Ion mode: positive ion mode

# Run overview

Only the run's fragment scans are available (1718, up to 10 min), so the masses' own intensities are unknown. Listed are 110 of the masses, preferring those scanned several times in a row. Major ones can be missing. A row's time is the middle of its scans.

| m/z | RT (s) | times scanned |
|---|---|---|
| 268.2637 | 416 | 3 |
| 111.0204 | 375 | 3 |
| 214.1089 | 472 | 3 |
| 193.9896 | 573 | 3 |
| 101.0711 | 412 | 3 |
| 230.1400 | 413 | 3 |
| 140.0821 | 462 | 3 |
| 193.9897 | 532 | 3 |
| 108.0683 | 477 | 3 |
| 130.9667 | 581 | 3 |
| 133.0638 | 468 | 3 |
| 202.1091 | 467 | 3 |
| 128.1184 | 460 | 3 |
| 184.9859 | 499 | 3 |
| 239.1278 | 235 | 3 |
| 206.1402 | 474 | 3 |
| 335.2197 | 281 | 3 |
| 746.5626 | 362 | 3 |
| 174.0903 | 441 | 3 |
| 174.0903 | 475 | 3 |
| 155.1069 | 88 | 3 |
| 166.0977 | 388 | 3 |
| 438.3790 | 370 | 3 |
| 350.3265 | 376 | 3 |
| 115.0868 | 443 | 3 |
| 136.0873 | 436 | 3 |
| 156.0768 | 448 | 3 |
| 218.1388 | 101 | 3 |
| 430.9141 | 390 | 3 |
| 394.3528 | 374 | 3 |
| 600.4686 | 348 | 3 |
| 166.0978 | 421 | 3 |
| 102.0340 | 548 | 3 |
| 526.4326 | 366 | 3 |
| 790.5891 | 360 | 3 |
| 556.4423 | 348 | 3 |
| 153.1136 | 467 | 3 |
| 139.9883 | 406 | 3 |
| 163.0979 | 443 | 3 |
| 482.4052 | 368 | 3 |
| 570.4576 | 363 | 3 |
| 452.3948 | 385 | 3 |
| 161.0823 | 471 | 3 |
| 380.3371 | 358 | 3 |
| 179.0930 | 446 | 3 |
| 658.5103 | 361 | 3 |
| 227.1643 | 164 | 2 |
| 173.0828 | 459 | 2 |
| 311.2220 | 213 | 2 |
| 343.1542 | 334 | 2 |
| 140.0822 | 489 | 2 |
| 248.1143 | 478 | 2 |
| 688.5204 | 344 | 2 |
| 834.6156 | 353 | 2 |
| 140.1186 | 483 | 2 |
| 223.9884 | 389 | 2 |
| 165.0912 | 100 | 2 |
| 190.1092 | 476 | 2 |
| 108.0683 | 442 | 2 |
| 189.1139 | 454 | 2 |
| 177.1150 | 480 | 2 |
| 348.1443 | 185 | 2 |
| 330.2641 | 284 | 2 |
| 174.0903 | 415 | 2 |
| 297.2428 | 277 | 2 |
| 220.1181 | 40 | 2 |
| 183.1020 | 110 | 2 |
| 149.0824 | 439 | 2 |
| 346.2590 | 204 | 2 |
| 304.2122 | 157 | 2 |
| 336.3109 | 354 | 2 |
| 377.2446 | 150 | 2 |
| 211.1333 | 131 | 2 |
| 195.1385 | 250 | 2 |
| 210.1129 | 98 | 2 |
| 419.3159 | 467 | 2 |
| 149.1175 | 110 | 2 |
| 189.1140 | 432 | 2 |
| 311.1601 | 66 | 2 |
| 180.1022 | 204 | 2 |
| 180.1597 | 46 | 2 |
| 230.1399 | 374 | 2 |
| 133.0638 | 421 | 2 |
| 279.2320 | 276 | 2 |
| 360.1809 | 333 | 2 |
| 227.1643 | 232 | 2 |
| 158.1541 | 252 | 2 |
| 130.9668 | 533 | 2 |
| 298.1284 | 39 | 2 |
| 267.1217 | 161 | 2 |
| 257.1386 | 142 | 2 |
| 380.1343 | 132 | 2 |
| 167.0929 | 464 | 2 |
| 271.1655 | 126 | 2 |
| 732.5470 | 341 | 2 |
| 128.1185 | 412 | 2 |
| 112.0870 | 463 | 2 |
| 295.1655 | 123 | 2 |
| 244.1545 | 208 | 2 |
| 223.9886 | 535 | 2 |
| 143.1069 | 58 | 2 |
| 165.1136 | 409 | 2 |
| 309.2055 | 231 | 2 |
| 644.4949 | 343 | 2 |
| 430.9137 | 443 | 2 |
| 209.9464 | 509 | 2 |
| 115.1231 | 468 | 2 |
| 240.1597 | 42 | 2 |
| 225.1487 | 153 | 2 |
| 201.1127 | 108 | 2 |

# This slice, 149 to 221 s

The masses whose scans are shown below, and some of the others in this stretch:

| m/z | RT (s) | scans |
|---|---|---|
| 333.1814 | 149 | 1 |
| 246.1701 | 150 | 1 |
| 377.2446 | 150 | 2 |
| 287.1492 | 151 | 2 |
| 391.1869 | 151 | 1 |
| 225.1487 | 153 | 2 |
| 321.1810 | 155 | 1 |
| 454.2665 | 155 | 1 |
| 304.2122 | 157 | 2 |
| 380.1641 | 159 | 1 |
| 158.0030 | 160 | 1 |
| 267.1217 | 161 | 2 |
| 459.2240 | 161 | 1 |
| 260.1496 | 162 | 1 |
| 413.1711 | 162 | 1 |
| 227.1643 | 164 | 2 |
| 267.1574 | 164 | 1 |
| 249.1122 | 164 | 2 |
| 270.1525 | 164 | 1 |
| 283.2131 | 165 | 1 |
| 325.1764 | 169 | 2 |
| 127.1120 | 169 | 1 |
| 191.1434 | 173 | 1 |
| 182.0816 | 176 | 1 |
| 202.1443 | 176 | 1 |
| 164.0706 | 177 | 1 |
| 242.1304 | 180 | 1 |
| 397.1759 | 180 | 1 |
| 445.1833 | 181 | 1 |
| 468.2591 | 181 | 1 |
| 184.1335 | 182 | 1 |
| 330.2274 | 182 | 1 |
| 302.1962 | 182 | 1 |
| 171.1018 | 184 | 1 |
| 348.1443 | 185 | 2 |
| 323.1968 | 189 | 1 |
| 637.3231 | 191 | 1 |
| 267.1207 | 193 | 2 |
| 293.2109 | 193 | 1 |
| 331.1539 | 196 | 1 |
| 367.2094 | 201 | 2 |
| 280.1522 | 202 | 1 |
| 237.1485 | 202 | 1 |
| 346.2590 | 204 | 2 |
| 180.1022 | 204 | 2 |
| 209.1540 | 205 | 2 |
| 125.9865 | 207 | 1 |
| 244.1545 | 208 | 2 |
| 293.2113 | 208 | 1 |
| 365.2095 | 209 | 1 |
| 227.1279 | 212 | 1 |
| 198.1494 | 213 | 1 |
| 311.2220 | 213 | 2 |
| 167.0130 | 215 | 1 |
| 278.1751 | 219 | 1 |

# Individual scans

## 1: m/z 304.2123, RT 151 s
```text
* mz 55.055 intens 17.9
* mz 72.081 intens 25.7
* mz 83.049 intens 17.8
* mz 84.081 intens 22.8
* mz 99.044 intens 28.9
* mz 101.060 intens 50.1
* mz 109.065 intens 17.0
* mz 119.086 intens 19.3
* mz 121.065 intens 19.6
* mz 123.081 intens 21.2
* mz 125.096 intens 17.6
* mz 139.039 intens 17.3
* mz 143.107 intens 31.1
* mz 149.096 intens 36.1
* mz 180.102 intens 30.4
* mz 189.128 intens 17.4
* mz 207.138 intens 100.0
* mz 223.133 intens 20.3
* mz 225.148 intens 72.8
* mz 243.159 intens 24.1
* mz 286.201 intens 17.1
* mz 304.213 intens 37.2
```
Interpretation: Ion formula probably C15H30NO5+.
Assigned peaks:
  m/z 304.213 C15H30NO5+ precursor
  m/z 286.201 C15H28NO4+ (H2O lost)
  m/z 243.159 C13H23O4+ (C2H7NO lost)
  m/z 225.148 C13H21O3+
  m/z 223.133 C13H19O3+
  m/z 207.138 C13H19O2+
  m/z 189.128 C13H17O+
  m/z 149.096 C10H13O+
  m/z 143.107 C8H15O2+ (C7H15NO3 lost)
  m/z 139.039 C7H7O3+
  m/z 125.096 C8H13O+ (C7H17NO4 lost)
  m/z 123.081 C8H11O+
  m/z 121.065 C8H9O+
  m/z 119.086 C9H11+
  m/z 109.065 C7H9O+
  m/z 101.060 C5H9O2+
  m/z 99.044 C5H7O2+
  m/z 83.049 C5H7O+
  m/z 55.055 C4H7+

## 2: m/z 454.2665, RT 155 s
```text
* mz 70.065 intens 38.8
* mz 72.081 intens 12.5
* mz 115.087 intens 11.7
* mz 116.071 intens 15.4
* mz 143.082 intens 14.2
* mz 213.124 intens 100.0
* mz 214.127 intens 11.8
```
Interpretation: Ion formula probably C21H36N5O6+. Class: Polypeptides.
Assigned peaks:
  m/z 213.124 C10H17N2O3+
  m/z 143.082 C6H11N2O2+
  m/z 116.071 C5H10NO2+
  m/z 115.087 C5H11N2O+
  m/z 72.081 C4H10N+
  m/z 70.065 C4H8N+

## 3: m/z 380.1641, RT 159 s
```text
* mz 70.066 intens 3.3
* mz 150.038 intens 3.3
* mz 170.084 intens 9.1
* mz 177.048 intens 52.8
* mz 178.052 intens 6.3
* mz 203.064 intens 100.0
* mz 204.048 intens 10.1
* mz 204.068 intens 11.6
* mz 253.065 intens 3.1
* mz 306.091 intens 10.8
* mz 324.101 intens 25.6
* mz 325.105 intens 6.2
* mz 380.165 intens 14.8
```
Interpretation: Losses from the precursor: C4H8 to 324.101. Candidate ion formulas, none certain: C18H26N3O4S+, score 0.38.

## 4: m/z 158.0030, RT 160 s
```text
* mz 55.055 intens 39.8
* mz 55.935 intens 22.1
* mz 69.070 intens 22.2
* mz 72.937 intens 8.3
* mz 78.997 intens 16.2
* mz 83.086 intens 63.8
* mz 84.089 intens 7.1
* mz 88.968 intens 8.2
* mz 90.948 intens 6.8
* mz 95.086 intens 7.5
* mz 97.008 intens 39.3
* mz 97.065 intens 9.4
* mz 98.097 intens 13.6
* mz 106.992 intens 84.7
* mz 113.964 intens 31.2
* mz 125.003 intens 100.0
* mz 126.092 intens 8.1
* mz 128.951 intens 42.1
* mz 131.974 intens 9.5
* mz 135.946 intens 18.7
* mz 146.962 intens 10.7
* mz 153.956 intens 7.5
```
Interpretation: Unassigned.

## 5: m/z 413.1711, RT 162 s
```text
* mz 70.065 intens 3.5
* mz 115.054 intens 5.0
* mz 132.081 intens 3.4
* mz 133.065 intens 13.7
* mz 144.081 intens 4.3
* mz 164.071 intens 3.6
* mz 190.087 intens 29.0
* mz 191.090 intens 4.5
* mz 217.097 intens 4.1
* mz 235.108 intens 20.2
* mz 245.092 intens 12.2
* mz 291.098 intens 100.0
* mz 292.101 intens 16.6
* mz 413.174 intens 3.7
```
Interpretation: C22H25N2O6+; most likely C22H24N2O6 as [M+H]+. No structure assigned. Class: Carboxylic acids and derivatives.
Structure candidates for C22H24N2O6 [M+H]+, most likely first:
  O=C(O)CN1C(=O)C(NC(CC(O)c2ccccc2)C(=O)O)CCc2ccccc21 (in silico), p=19%
  other, p=81%
Assigned peaks:
  m/z 413.174 C22H25N2O6+ precursor
  m/z 291.098 C14H15N2O5+ (C8H10O lost)
  m/z 245.092 C13H13N2O3+ (C9H12O3 lost)
  m/z 235.108 C12H15N2O3+ (C10H10O3 lost)
  m/z 217.097 C12H13N2O2+ (C10H12O4 lost)
  m/z 190.087 C11H12NO2+
  m/z 144.081 C10H10N+
  m/z 133.065 C9H9O+
  m/z 115.054 C9H7+

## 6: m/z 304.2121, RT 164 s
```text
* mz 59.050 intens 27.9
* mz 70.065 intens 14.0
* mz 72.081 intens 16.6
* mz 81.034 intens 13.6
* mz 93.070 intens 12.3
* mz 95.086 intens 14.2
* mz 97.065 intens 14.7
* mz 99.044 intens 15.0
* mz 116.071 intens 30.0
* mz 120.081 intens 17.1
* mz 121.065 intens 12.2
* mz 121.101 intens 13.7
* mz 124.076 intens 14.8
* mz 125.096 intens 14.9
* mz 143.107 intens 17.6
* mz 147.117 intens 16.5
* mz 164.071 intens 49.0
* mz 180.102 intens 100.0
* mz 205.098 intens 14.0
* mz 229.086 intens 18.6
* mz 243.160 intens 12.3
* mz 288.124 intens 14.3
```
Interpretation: Ion formula probably C15H30NO5+. This scan alone may not settle the call.
Assigned peaks:
  m/z 243.160 C13H23O4+ (C2H7NO lost)
  m/z 164.071 C9H10NO2+
  m/z 147.117 C11H15+
  m/z 143.107 C8H15O2+ (C7H15NO3 lost)
  m/z 125.096 C8H13O+ (C7H17NO4 lost)
  m/z 121.101 C9H13+
  m/z 121.065 C8H9O+
  m/z 99.044 C5H7O2+
  m/z 97.065 C6H9O+
  m/z 95.086 C7H11+
  m/z 93.070 C7H9+
  m/z 81.034 C5H5O+
  m/z 59.050 C3H7O+

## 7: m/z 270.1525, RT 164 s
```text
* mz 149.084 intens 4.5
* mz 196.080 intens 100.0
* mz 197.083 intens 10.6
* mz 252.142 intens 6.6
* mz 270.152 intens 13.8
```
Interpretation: C14H24NO2S+; most likely C14H23NO2S as [M+H]+. No structure assigned.
Structure candidates for C14H23NO2S [M+H]+, most likely first:
  CSc1cc(C(O)C(C)NC(C)(C)C)ccc1O (in silico), p=13%
  other, p=87%
Assigned peaks:
  m/z 270.152 C14H24NO2S+ precursor
  m/z 252.142 C14H22NOS+ (H2O lost)
  m/z 196.080 C10H14NOS+ (C4H10O lost)

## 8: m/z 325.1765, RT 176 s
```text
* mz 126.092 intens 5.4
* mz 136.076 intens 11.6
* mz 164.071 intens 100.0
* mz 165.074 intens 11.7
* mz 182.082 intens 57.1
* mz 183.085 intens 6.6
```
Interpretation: Ion formula probably C16H25N2O5+. Another ion of the same compound would help confirm this.
Assigned peaks:
  m/z 182.082 C9H12NO3+ (C7H13NO2 lost)
  m/z 164.071 C9H10NO2+ (C7H15NO3 lost)
  m/z 136.076 C8H10NO+ (C8H15NO4 lost)
  m/z 126.092 C7H12NO+ (C9H13NO4 lost)

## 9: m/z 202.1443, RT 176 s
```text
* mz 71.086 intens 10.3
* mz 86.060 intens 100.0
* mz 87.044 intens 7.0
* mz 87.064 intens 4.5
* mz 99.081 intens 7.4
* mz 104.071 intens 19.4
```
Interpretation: GABA-C6:0, C10H19NO3, [M+H]+, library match (level 2). SMILES CCCCCC(=O)NCCCC(=O)O.
Assigned peaks:
  m/z 104.071 C4H10NO2+ (piece *NCCCC(=O)O)
  m/z 99.081 C6H11O+ (piece *C(=O)CCCCC)
  m/z 87.044 C4H7O2+ (piece *CCCC(=O)O)
  m/z 86.060 C4H8NO+ (C6H12O2 lost)

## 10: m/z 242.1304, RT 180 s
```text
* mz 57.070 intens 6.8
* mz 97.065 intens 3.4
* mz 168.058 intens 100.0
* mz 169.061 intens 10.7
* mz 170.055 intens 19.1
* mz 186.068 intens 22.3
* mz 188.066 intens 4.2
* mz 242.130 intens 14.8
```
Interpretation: Likely threo-Dihydrobupropion, CC(NC(C)(C)C)C(O)c1cccc(Cl)c1 (C13H20ClNO, [M+H]+). Class: Benzene and substituted derivatives.
Structure candidates for C13H20ClNO [M+H]+, most likely first:
  threo-Dihydrobupropion, CC(NC(C)(C)C)C(O)c1cccc(Cl)c1, p=78%
  CC(NC(C)(C)C)C(O)c1ccccc1Cl (in silico), p=3%
  other, p=19%
Assigned peaks:
  m/z 242.130 C13H21ClNO+ precursor
  m/z 186.068 C9H13ClNO+ (piece *NC(C)C(O)c1cccc(Cl)c1)
  m/z 168.058 C9H11ClN+ (C4H10O lost)
  m/z 57.070 C4H9+ (piece *C(C)(C)C)

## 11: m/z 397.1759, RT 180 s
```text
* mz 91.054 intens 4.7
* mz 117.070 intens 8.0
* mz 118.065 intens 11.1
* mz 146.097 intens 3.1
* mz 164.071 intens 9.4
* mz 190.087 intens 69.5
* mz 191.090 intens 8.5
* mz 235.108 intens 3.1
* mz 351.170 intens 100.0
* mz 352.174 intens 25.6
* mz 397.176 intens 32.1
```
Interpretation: Formula C22H24N2O5, ion [M+H]+. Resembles Benazeprilat (O=C(O)CN1C(=O)C(NC(CCc2ccccc2)C(=O)O)CCc2ccccc21) but not peak for peak; possibly an isomer. (Carboxylic acids and derivatives).
Assigned peaks:
  m/z 397.176 C22H25N2O5+ precursor
  m/z 351.170 C21H23N2O3+ (CH2O2 lost)
  m/z 235.108 C12H15N2O3+ (C10H10O2 lost)
  m/z 190.087 C11H12NO2+
  m/z 164.071 C9H10NO2+
  m/z 146.097 C10H12N+
  m/z 118.065 C8H8N+
  m/z 117.070 C9H9+
  m/z 91.054 C7H7+

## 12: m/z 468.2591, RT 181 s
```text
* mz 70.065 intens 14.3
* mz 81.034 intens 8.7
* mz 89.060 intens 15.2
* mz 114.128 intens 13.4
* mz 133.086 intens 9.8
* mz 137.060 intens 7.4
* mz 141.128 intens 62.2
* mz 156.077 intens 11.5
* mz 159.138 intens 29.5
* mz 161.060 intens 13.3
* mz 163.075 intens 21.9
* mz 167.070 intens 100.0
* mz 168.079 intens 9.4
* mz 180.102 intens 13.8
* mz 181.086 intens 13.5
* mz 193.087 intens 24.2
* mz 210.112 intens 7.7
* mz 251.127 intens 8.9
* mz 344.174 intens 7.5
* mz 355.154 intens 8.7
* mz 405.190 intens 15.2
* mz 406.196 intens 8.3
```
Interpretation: C24H38NO8+; most likely C24H34O8 as [M+NH4]+. No structure assigned.
Assigned peaks:
  m/z 405.190 C22H29O7+
  m/z 355.154 C21H23O5+
  m/z 210.112 C11H16NO3+
  m/z 193.087 C11H13O3+
  m/z 181.086 C10H13O3+
  m/z 180.102 C10H14NO2+
  m/z 167.070 C9H11O3+
  m/z 163.075 C10H11O2+
  m/z 161.060 C10H9O2+
  m/z 159.138 C9H19O2+
  m/z 141.128 C9H17O+
  m/z 137.060 C8H9O2+
  m/z 133.086 C6H13O3+
  m/z 89.060 C4H9O2+
  m/z 81.034 C5H5O+

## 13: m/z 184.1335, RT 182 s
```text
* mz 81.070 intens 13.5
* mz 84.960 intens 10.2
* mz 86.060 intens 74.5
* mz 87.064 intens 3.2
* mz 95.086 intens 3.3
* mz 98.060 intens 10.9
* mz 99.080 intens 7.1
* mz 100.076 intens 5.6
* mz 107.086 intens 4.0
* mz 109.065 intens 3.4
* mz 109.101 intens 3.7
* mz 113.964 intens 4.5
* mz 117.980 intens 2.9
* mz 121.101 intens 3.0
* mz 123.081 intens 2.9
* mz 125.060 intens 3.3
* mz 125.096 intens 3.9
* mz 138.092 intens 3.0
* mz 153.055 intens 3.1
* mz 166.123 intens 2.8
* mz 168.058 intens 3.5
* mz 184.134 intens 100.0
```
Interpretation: The ion is C10H18NO2+.
Assigned peaks:
  m/z 184.134 C10H18NO2+ precursor
  m/z 138.092 C8H12NO+ (C2H6O lost)
  m/z 125.096 C8H13O+ (C2H5NO lost)
  m/z 125.060 C7H9O2+ (C3H9N lost)
  m/z 121.101 C9H13+ (CH5NO2 lost)
  m/z 109.101 C8H13+ (C2H5NO2 lost)
  m/z 109.065 C7H9O+ (C3H9NO lost)
  m/z 107.086 C8H11+ (C2H7NO2 lost)
  m/z 100.076 C5H10NO+ (C5H8O lost)
  m/z 99.080 C6H11O+ (C4H7NO lost)
  m/z 98.060 C5H8NO+ (C5H10O lost)
  m/z 95.086 C7H11+ (C3H7NO2 lost)
  m/z 86.060 C4H8NO+ (C6H10O lost)
  m/z 81.070 C6H9+ (C4H9NO2 lost)

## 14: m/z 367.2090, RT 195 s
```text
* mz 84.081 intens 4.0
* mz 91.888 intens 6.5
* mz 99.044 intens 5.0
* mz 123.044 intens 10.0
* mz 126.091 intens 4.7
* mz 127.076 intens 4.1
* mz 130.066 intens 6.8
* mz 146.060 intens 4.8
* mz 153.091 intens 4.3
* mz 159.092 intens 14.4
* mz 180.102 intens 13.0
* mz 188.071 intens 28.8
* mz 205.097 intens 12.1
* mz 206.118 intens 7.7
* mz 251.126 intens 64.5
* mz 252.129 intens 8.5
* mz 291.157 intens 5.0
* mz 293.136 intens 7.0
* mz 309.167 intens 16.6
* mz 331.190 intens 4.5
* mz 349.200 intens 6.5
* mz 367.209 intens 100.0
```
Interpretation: Ion formula probably C18H32NaO6+. This scan alone may not settle the call.
Assigned peaks:
  m/z 367.209 C18H32NaO6+ precursor
  m/z 349.200 C18H30NaO5+ (H2O lost)
  m/z 309.167 C15H26NaO5+ (C3H6O lost)
  m/z 293.136 C14H22NaO5+ (C4H10O lost)
  m/z 291.157 C15H24NaO4+ (C3H8O2 lost)
  m/z 251.126 C12H20NaO4+ (C6H12O2 lost)
  m/z 153.091 C9H13O2+
  m/z 127.076 C7H11O2+
  m/z 123.044 C7H7O2+
  m/z 99.044 C5H7O2+

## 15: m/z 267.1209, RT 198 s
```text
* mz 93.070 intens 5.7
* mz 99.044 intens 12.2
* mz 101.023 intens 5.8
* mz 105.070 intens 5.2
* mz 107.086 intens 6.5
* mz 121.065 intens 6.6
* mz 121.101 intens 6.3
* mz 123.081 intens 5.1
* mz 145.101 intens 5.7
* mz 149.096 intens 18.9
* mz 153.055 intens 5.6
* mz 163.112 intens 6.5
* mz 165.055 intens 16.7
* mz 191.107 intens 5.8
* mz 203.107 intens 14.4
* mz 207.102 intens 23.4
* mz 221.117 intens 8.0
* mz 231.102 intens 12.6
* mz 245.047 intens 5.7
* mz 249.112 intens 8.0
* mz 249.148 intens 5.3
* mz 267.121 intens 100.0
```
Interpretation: By mass alone: 163.112 C11H15O+, 153.055 C8H9O3+, 149.096 C10H13O+, 123.081 C8H11O+, 121.101 C9H13+, 121.065 C8H9O+, 107.086 C8H11+, 105.070 C8H9+, 101.023 C4H5O3+, 99.044 C5H7O2+, 93.070 C7H9+.

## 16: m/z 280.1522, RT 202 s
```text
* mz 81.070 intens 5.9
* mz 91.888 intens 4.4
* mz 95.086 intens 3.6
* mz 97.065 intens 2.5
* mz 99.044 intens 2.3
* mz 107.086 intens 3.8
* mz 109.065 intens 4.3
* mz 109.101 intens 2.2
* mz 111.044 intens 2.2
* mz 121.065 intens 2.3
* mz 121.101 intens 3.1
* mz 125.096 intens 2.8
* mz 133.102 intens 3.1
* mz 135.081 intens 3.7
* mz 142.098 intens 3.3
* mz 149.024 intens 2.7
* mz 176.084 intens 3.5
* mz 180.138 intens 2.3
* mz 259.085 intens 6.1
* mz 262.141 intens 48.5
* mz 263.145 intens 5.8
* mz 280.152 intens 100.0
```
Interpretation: The ion is C13H23NNaO4+. Another ion of the same compound would help confirm this.
Assigned peaks:
  m/z 280.152 C13H23NNaO4+ precursor
  m/z 262.141 C13H21NNaO3+ (H2O lost)
  m/z 180.138 C11H18NO+ (C2H5NaO3 lost)
  m/z 135.081 C9H11O+
  m/z 133.102 C10H13+
  m/z 125.096 C8H13O+ (C5H10NNaO3 lost)
  m/z 121.101 C9H13+ (C4H10NNaO4 lost)
  m/z 121.065 C8H9O+
  m/z 111.044 C6H7O2+ (C7H16NNaO2 lost)
  m/z 109.101 C8H13+ (C5H10NNaO4 lost)
  m/z 109.065 C7H9O+ (C6H14NNaO3 lost)
  m/z 107.086 C8H11+ (C5H12NNaO4 lost)
  m/z 99.044 C5H7O2+ (C8H16NNaO2 lost)
  m/z 97.065 C6H9O+ (C7H14NNaO3 lost)
  m/z 95.086 C7H11+ (C6H12NNaO4 lost)
  m/z 81.070 C6H9+ (C7H14NNaO4 lost)

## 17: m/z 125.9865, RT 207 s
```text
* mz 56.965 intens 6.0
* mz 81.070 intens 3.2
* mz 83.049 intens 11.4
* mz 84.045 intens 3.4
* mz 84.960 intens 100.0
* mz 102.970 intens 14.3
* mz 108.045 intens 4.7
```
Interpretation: Likely calcium adduct ion: CaC3H4NO2+.

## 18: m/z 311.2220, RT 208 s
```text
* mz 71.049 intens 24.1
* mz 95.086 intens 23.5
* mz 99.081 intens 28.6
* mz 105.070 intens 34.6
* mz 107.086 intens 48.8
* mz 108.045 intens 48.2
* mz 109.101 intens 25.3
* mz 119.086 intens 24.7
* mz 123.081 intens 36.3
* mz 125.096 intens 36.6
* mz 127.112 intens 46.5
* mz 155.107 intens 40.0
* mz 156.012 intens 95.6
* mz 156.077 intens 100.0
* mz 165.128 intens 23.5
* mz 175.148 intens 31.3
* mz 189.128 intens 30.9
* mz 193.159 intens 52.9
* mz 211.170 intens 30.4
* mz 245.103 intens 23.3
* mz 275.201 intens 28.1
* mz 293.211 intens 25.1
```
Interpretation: The ion is C18H31O4+.
Assigned peaks:
  m/z 293.211 C18H29O3+ (H2O lost)
  m/z 275.201 C18H27O2+ (2 H2O lost)
  m/z 211.170 C13H23O2+ (C5H8O2 lost)
  m/z 193.159 C13H21O+ (C5H10O3 lost)
  m/z 175.148 C13H19+ (C5H12O4 lost)
  m/z 165.128 C11H17O+ (C7H14O3 lost)
  m/z 155.107 C9H15O2+ (C9H16O2 lost)
  m/z 127.112 C8H15O+ (C10H16O3 lost)
  m/z 125.096 C8H13O+ (C10H18O3 lost)
  m/z 123.081 C8H11O+ (C10H20O3 lost)
  m/z 119.086 C9H11+ (C9H20O4 lost)
  m/z 109.101 C8H13+
  m/z 107.086 C8H11+
  m/z 105.070 C8H9+
  m/z 99.081 C6H11O+
  m/z 95.086 C7H11+
  m/z 71.049 C4H7O+

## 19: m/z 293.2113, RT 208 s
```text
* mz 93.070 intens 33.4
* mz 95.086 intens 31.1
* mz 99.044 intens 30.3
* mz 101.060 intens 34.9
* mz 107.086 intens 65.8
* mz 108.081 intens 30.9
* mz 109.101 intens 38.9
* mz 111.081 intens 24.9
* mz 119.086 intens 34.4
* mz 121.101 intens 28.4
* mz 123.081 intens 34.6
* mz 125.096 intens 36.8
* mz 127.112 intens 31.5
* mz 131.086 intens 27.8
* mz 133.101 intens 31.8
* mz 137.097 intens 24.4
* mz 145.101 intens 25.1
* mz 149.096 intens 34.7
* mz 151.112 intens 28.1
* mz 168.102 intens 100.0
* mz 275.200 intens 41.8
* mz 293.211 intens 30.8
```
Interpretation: The ion is C18H29O3+. Class: Fatty Acyls.
Assigned peaks:
  m/z 293.211 C18H29O3+ precursor
  m/z 275.200 C18H27O2+ (H2O lost)
  m/z 151.112 C10H15O+ (C8H14O2 lost)
  m/z 149.096 C10H13O+ (C8H16O2 lost)
  m/z 145.101 C11H13+ (C7H16O3 lost)
  m/z 137.097 C9H13O+ (C9H16O2 lost)
  m/z 133.101 C10H13+ (C8H16O3 lost)
  m/z 131.086 C10H11+ (C8H18O3 lost)
  m/z 127.112 C8H15O+ (C10H14O2 lost)
  m/z 125.096 C8H13O+ (C10H16O2 lost)
  m/z 123.081 C8H11O+ (C10H18O2 lost)
  m/z 121.101 C9H13+ (C9H16O3 lost)
  m/z 119.086 C9H11+ (C9H18O3 lost)
  m/z 111.081 C7H11O+ (C11H18O2 lost)
  m/z 109.101 C8H13+ (C10H16O3 lost)
  m/z 107.086 C8H11+ (C10H18O3 lost)
  m/z 101.060 C5H9O2+ (C13H20O lost)
  m/z 99.044 C5H7O2+ (C13H22O lost)
  m/z 95.086 C7H11+ (C11H18O3 lost)
  m/z 93.070 C7H9+

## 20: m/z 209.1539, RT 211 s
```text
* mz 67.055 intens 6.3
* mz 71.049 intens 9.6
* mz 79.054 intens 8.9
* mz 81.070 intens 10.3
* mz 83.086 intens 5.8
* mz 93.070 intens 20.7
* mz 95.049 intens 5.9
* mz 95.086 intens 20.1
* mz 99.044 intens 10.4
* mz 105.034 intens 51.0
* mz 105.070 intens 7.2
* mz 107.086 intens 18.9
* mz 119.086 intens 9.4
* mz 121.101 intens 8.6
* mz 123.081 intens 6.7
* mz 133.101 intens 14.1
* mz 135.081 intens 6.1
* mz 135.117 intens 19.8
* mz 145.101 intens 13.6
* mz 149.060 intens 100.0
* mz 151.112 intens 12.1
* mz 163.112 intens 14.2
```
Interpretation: C13H21O2+; most likely C13H20O2 as [M+H]+. No structure assigned.
Structure candidates for C13H20O2 [M+H]+, most likely first:
  CC(=O)C=CC12OC1(C)CCCC2(C)C, p=12%
  CC1=CC(=O)CC(C)(C)C1C=CC(C)O, p=6%
  other, p=82%
Assigned peaks:
  m/z 163.112 C11H15O+ (C2H6O lost)
  m/z 151.112 C10H15O+ (C3H6O lost)
  m/z 145.101 C11H13+
  m/z 135.117 C10H15+ (C3H6O2 lost)
  m/z 135.081 C9H11O+ (C4H10O lost)
  m/z 133.101 C10H13+ (C3H8O2 lost)
  m/z 123.081 C8H11O+ (C5H10O lost)
  m/z 121.101 C9H13+ (C4H8O2 lost)
  m/z 119.086 C9H11+ (C4H10O2 lost)
  m/z 107.086 C8H11+ (C5H10O2 lost)
  m/z 105.070 C8H9+ (C5H12O2 lost)
  m/z 105.034 C7H5O+
  m/z 99.044 C5H7O2+ (C8H14 lost)
  m/z 95.086 C7H11+ (C6H10O2 lost)
  m/z 95.049 C6H7O+ (C7H14O lost)
  m/z 93.070 C7H9+ (C6H12O2 lost)
  m/z 83.086 C6H11+ (C7H10O2 lost)
  m/z 81.070 C6H9+ (C7H12O2 lost)
  m/z 79.054 C6H7+ (C7H14O2 lost)
  m/z 71.049 C4H7O+ (C9H14O lost)
  m/z 67.055 C5H7+ (C8H14O2 lost)

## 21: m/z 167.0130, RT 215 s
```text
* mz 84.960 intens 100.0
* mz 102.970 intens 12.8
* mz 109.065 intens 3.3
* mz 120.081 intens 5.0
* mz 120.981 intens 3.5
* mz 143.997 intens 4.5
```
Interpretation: Likely inorganic or metal-containing ion.

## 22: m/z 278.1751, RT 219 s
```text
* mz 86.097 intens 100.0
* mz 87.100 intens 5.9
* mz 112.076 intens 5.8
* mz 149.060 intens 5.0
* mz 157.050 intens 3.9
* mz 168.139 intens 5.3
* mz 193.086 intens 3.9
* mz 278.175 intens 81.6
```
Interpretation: The ion is C16H24NO3+. Class: Piperidines.
Assigned peaks:
  m/z 278.175 C16H24NO3+ precursor
  m/z 168.139 C10H18NO+ (C6H6O2 lost)
  m/z 149.060 C9H9O2+ (C7H15NO lost)
  m/z 112.076 C6H10NO+ (C10H14O2 lost)
  m/z 86.097 C5H12N+ (C11H12O3 lost)

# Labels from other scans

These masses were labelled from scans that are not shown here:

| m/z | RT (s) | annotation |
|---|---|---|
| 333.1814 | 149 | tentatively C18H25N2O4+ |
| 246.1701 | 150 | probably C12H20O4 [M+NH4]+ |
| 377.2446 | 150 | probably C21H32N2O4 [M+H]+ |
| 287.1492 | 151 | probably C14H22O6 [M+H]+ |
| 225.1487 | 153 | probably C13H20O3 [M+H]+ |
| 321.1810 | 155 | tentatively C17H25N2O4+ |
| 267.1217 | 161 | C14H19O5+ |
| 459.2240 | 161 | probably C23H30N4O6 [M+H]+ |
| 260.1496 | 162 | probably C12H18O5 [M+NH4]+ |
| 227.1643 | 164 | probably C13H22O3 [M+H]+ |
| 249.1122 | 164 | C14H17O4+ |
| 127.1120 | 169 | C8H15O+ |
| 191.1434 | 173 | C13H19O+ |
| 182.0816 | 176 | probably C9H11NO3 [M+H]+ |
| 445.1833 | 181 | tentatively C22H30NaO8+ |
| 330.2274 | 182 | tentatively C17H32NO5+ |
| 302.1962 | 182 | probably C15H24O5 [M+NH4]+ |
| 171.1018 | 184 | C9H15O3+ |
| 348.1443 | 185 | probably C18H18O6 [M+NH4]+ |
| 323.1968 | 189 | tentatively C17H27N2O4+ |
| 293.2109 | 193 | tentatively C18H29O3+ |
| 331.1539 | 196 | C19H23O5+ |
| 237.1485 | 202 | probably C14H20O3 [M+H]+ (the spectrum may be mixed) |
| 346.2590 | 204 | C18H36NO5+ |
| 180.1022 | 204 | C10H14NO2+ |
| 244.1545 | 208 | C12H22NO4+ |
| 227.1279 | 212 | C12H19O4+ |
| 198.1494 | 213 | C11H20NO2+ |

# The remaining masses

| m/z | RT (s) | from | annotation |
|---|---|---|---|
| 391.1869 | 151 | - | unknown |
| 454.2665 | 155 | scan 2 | tentatively C21H36N5O6+ |
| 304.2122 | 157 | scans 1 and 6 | tentatively C15H30NO5+ |
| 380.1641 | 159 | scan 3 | unknown |
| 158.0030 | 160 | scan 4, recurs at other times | unknown (perhaps background, or a peak's tail) |
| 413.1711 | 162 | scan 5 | probably C22H24N2O6 [M+H]+ |
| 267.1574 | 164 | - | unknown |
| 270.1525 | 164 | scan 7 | probably C14H23NO2S [M+H]+ |
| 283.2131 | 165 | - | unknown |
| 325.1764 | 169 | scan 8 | tentatively C16H25N2O5+ |
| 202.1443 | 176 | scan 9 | putatively GABA-C6:0, C10H19NO3 [M+H]+ |
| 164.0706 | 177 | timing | probably [M+H-H2O]+ of the molecule that gives 182.0816 (C9H11NO3) |
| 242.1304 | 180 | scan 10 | likely threo-Dihydrobupropion, C13H20ClNO [M+H]+ |
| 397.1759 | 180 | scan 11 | tentatively Benazeprilat or an isomer, C22H24N2O5 [M+H]+ |
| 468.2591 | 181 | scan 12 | probably C24H34O8 [M+NH4]+ |
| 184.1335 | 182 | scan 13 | C10H18NO2+ |
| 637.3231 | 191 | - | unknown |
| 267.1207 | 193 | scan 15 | unknown |
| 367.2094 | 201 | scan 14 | tentatively C18H32NaO6+ |
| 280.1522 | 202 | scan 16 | probably C13H23NNaO4+ |
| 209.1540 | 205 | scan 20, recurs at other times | probably C13H20O2 [M+H]+ (perhaps background, or a peak's tail) |
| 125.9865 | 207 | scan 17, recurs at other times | probably a calcium adduct ion (perhaps background, or a peak's tail) |
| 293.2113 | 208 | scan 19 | C18H29O3+ |
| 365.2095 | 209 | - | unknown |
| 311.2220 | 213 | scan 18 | C18H31O4+ |
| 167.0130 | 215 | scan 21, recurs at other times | probably an inorganic or metal-containing ion (perhaps background, or a peak's tail) |
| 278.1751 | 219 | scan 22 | C16H24NO3+ |

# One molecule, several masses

- At 176 s, 2 masses probably come from one molecule, C9H11NO3: 182.0816 [M+H]+ and 164.0706 [M+H-H2O]+.